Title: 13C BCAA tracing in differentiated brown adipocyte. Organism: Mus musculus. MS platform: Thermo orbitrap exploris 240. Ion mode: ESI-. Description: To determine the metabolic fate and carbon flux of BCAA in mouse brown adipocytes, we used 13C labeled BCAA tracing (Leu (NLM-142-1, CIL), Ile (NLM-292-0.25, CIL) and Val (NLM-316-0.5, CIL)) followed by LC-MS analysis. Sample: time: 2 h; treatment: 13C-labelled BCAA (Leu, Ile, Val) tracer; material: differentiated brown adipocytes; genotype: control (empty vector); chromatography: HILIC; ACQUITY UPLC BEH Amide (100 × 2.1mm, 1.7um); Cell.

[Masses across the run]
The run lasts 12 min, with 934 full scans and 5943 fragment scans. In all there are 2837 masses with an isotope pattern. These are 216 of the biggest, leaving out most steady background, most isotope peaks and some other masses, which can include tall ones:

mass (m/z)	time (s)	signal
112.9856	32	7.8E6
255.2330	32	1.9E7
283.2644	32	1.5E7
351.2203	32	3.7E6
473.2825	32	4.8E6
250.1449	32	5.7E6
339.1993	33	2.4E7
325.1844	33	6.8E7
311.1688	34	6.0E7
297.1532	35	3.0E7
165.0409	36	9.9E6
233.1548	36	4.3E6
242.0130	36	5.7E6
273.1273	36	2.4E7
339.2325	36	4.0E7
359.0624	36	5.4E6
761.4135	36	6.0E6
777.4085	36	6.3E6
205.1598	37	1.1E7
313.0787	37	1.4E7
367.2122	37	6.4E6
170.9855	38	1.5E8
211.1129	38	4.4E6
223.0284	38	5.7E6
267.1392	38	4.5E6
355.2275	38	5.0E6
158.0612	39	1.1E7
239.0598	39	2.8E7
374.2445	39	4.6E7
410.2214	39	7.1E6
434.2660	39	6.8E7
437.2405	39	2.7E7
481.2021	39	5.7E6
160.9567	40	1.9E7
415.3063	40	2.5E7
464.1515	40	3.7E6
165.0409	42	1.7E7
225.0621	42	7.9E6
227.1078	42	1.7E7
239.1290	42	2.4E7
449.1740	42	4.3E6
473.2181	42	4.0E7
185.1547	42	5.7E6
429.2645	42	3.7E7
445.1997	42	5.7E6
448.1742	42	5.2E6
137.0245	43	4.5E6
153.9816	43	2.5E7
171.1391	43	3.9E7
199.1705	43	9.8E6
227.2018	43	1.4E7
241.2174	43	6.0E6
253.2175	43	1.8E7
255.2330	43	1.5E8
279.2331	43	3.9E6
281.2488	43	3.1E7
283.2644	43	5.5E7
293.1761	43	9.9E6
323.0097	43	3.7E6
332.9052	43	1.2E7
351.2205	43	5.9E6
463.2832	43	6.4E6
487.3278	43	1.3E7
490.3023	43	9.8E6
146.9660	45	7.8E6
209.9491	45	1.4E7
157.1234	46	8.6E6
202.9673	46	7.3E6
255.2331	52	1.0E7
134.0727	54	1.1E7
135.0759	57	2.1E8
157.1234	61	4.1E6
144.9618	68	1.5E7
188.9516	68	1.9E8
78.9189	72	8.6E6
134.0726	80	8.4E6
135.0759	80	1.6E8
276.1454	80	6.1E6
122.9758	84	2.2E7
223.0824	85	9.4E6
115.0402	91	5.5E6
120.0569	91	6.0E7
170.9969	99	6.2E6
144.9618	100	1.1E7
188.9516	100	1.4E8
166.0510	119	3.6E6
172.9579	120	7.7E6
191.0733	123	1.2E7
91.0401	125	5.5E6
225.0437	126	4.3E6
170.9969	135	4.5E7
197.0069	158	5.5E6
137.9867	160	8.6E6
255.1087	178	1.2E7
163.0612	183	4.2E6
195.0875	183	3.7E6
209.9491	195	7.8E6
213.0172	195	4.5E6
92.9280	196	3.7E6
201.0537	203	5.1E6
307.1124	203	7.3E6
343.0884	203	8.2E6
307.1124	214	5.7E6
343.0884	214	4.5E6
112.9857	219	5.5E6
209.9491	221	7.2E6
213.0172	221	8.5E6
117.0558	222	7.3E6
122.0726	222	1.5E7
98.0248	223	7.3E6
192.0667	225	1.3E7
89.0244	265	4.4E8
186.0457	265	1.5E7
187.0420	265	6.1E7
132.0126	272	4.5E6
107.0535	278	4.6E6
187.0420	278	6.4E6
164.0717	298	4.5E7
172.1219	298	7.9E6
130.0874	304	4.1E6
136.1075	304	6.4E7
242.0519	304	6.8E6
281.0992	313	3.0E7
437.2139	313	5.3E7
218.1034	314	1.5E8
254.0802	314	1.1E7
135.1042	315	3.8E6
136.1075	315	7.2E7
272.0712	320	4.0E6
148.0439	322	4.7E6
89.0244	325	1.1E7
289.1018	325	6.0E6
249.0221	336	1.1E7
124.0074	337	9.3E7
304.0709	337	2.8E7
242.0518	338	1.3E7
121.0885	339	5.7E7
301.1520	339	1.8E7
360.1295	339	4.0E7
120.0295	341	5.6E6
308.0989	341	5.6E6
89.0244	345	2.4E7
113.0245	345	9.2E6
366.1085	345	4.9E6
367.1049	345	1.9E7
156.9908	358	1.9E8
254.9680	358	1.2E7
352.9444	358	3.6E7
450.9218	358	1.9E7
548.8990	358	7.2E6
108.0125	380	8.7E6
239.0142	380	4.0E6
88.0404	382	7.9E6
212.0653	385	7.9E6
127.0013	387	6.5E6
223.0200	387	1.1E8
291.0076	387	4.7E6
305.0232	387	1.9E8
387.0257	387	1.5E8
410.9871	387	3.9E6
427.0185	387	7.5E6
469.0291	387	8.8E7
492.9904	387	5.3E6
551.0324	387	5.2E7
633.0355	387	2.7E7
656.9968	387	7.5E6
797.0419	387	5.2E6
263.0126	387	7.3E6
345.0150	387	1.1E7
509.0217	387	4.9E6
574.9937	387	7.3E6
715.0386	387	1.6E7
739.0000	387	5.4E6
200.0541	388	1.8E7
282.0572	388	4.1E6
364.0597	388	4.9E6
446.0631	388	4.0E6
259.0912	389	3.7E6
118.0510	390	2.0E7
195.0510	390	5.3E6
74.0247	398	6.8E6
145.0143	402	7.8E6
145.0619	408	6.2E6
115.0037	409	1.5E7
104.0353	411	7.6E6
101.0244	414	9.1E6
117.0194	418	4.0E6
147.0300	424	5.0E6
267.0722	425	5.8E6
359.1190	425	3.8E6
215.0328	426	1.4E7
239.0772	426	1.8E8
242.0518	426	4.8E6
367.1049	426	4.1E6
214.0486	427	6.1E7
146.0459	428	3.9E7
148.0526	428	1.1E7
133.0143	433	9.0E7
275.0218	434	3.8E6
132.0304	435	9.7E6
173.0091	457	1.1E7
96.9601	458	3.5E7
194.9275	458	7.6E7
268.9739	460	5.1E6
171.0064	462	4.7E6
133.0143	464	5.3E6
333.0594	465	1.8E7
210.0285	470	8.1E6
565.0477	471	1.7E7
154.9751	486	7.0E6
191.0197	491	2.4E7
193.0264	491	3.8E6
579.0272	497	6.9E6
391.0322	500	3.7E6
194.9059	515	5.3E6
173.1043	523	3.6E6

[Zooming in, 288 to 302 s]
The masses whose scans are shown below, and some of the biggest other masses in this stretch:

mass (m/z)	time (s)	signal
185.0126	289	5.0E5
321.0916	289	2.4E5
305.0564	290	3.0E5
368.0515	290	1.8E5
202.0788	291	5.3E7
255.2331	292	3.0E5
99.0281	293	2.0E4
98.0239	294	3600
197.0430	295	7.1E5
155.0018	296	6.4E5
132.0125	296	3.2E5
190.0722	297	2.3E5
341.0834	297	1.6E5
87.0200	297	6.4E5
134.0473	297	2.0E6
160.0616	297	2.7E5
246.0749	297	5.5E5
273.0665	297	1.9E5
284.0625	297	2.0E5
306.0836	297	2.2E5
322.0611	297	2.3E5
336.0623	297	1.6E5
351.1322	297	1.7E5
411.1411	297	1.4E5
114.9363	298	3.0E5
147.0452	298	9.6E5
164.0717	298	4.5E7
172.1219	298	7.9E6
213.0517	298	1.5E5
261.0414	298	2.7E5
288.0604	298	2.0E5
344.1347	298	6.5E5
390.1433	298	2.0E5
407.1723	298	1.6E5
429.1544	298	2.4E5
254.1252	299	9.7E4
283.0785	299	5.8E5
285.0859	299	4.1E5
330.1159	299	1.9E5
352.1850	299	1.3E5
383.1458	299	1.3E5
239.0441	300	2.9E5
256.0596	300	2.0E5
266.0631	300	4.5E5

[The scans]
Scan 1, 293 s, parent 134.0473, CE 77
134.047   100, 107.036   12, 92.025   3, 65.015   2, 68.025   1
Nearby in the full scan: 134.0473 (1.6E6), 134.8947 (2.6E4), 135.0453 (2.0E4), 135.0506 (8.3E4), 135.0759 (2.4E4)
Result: Likely Adenine, Nc1nc[nH]c2ncnc1-2 or a close isomer (C5H5N5, [M-H]-).
Peak formulas, by exact mass: 65.015 C3HN2-; 92.025 C4H2N3-; 107.036 C4H3N4-; 134.047 C5H4N5- (precursor)
Structure candidates for C5H5N5 [M-H]-, most likely first: 0.47 Adenine, Nc1nc[nH]c2ncnc1-2; 0.53 none of these

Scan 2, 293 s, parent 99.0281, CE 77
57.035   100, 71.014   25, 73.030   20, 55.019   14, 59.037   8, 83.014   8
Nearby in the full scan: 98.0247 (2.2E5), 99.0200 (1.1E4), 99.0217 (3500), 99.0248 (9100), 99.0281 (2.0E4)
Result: The ion is C4H4NO2-. The selected precursor is its M+1 isotope peak. The spectrum may be mixed.

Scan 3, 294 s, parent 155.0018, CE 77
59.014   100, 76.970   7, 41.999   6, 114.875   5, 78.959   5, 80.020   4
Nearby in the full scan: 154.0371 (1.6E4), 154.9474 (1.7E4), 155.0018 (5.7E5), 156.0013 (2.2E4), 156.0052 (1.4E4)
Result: Ion formula probably C3H7O5S-. A better scan would help confirm this.
Peak formulas, by exact mass: 59.014 C2H3O2-; 76.970 CHO2S-

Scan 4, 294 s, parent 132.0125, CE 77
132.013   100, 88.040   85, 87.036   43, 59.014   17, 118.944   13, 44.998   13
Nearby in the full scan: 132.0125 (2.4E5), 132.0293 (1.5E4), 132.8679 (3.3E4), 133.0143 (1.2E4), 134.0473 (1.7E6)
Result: Ion formula probably C4H6NO2S-.
Peak formulas, by exact mass: 44.998 CHO2-; 59.014 C2H3O2-; 88.040 C3H6NO2-; 132.013 C4H6NO2S- (precursor)
Structure candidates for C4H7NO2S [M-H]-, most likely first: 0.09 Thiazolidine-4-carboxylic acid, O=C(O)C1CSCN1; 0.03 CC(NC=S)C(=O)O (in silico); 0.88 none of these

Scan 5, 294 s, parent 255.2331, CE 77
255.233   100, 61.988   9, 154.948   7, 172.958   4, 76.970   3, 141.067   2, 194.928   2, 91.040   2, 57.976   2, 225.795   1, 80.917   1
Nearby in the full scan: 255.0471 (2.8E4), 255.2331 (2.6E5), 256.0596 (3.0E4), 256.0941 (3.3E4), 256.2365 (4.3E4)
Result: The ion is C16H31O2-.

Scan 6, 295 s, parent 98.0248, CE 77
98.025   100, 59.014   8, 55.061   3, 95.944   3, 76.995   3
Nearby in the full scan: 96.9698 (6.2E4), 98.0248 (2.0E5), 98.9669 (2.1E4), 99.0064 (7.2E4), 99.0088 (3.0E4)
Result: C4H4NO2-; most likely C4H5NO2 as [M-H]-. No structure assigned.

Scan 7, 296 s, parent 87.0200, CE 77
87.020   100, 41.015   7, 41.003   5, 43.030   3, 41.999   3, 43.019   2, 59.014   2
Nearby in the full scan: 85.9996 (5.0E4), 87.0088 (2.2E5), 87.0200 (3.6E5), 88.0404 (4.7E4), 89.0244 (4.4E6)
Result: The ion is C2H3N2O2-.
Peak formulas, by exact mass: 41.999 CNO-; 87.020 C2H3N2O2- (precursor)

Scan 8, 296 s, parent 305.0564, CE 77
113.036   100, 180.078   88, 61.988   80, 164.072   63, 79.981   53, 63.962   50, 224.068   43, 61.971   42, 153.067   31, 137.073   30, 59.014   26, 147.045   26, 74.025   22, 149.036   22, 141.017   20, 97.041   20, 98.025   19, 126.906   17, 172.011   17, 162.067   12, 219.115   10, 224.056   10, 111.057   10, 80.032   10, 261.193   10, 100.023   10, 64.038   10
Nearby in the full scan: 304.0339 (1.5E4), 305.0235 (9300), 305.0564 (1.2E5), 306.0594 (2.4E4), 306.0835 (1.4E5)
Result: Ion formula probably C9H13N4O6S-.
Peak formulas, by exact mass: 59.014 C2H3O2-; 74.025 C2H4NO2-; 97.041 C4H5N2O-; 98.025 C4H4NO2-; 100.023 C4H6NS-; 111.057 C5H7N2O-; 113.036 C4H5N2O2-; 137.073 C7H9N2O-; 141.017 C4H3N3O3-•; 149.036 C7H5N2O2-; 153.067 C7H9N2O2-; 162.067 C8H8N3O-; 180.078 C8H10N3O2-; 224.056 C8H8N4O4-•; 224.068 C9H10N3O4-

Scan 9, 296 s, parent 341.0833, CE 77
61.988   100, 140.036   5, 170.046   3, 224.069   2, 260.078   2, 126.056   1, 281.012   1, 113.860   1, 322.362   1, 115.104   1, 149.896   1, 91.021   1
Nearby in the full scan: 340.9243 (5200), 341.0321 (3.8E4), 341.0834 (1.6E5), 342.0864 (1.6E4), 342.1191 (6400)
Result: By mass alone: 140.036 C6H6NO3-. Tentative formulas, best first: C10H17N2O11- 0.79. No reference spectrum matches.

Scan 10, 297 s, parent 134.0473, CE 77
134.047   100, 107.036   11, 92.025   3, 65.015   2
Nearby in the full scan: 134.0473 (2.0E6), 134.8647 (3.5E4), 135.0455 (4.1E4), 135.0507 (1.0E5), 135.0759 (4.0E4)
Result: Likely Adenine, Nc1nc[nH]c2ncnc1-2 or a close isomer (C5H5N5, [M-H]-).
Peak formulas, by exact mass: 65.015 C3HN2-; 92.025 C4H2N3-; 107.036 C4H3N4-; 134.047 C5H4N5- (precursor)
Structure candidates for C5H5N5 [M-H]-, most likely first: 0.47 Adenine, Nc1nc[nH]c2ncnc1-2; 0.53 none of these

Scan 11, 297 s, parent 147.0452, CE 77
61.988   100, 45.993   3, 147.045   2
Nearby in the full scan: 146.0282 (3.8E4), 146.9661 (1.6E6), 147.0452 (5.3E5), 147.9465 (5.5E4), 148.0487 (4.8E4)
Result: Ion formula probably C9H7O2-. Much of the strong signal is not assigned to this ion. The spectrum may be mixed.

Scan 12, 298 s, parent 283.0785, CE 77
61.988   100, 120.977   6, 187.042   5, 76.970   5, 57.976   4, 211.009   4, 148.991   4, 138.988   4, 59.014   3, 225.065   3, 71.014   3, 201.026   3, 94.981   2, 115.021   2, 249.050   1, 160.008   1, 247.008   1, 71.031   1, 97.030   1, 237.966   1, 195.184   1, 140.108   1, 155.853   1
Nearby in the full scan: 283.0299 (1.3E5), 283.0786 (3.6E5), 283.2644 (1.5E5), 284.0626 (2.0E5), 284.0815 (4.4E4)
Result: Tentative formulas, best first: C8H15N2O9- 0.30. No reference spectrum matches.

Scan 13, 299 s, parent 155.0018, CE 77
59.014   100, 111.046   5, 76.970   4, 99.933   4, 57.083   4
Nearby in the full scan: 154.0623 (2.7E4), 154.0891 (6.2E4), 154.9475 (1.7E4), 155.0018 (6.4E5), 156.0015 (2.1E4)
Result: Ion formula probably C3H7O5S-. A better scan would help confirm this.
Peak formulas, by exact mass: 59.014 C2H3O2-; 76.970 CHO2S-

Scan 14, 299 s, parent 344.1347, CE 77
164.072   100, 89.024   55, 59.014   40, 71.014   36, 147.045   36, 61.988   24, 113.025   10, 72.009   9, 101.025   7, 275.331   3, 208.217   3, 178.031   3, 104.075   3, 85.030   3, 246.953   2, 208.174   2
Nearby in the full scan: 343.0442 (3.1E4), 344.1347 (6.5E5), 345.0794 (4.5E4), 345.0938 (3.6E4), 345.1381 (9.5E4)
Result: The ion is C15H22NO8-.
Peak formulas, by exact mass: 59.014 C2H3O2-; 71.014 C3H3O2-; 72.009 C2H2NO2-; 89.024 C3H5O3-; 101.025 C4H5O3-; 113.025 C5H5O3-; 147.045 C9H7O2-; 164.072 C9H10NO2-

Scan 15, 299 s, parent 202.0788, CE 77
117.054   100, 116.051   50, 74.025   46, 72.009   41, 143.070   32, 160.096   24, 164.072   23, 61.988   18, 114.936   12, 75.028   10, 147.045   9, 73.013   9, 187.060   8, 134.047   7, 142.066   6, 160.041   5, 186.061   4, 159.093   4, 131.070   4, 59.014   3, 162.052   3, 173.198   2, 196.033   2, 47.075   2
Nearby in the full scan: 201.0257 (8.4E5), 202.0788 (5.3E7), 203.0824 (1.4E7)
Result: No formula scored well. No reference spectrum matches.

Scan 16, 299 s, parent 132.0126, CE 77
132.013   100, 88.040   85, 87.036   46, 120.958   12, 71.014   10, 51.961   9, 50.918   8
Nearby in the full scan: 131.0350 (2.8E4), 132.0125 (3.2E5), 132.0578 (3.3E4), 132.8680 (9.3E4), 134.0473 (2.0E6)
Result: The ion is C4H6NO2S-. A better scan would help confirm this.
Peak formulas, by exact mass: 71.014 C3H3O2-; 88.040 C3H6NO2-; 132.013 C4H6NO2S- (precursor)

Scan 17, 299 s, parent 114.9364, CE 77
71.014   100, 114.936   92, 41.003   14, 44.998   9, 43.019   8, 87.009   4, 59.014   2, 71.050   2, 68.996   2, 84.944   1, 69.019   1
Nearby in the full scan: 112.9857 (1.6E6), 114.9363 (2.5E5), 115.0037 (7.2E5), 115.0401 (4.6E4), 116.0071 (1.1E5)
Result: No formula scored well. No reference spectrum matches. The spectrum may be mixed.

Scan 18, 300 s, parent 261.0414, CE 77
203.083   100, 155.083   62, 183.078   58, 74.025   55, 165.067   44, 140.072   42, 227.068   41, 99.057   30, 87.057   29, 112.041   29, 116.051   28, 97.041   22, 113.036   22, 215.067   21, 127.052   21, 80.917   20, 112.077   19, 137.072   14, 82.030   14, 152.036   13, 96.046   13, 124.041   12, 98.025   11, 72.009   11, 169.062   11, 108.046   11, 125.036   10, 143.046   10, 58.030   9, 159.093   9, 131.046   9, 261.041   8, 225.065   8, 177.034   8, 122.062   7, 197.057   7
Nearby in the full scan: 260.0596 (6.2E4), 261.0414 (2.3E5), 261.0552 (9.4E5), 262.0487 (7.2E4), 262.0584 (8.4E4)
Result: By mass alone: 169.062 C7H9N2O3-, 143.046 C5H7N2O3-, 127.052 C5H7N2O2-, 125.036 C5H5N2O2-, 124.041 C6H6NO2-, 113.036 C4H5N2O2-, 112.077 C6H10NO-, 112.041 C5H6NO2-, 108.046 C6H6NO-, 99.057 C4H7N2O-, 98.025 C4H4NO2-, 97.041 C4H5N2O-, 96.046 C5H6NO-, 87.057 C3H7N2O-, 82.030 C4H4NO-, 74.025 C2H4NO2-, 72.009 C2H2NO2-, 58.030 C2H4NO-. Possible markers: 74.025 (glycinate). No formula scored well. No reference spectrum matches. The spectrum may be mixed.

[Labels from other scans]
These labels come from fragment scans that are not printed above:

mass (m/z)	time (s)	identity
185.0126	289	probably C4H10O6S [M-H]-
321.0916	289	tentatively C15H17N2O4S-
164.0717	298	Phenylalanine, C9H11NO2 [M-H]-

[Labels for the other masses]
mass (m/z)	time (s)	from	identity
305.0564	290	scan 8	tentatively C9H13N4O6S-
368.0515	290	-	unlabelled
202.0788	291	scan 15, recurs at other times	unlabelled (perhaps background, or a peak's tail)
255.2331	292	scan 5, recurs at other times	probably C16H31O2- (perhaps background, or a peak's tail)
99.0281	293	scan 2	perhaps an isotope peak of C4H4NO2-
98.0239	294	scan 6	probably C4H5NO2 [M-H]-
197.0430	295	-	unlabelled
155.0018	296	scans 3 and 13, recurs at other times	tentatively C3H7O5S- (perhaps background, or a peak's tail)
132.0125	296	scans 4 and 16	tentatively C4H6NO2S-
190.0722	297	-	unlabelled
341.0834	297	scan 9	unlabelled
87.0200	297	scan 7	C2H3N2O2-
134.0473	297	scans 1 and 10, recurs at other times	likely Adenine or an isomer, C5H5N5 [M-H]- (perhaps background, or a peak's tail)
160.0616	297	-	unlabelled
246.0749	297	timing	probably [M-H+CH3COONa]- of the molecule that gives 164.0717 (Phenylalanine)
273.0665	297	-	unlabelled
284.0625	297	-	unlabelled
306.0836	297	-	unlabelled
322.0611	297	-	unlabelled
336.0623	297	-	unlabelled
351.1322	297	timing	probably [2M+Na-2H]- of the molecule that gives 164.0717 (Phenylalanine)
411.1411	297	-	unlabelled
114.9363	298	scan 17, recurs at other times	unlabelled (perhaps background, or a peak's tail)
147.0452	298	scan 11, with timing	C9H7O2-, probably an in-source fragment of the molecule that gives 344.1347 (C15H22NO8-)
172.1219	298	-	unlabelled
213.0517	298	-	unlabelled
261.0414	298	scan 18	unlabelled
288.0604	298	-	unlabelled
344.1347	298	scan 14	C15H22NO8-
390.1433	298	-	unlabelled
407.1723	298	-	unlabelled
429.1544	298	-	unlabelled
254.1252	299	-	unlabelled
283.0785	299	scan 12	unlabelled
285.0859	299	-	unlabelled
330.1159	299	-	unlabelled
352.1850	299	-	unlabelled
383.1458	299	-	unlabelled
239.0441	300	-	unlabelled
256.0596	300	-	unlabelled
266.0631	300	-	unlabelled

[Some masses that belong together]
- At 298 s, 3 masses probably come from one molecule, Phenylalanine (C9H11NO2): 164.0717 [M-H]-, 246.0749 [M-H+CH3COONa]- and 351.1322 [2M+Na-2H]-.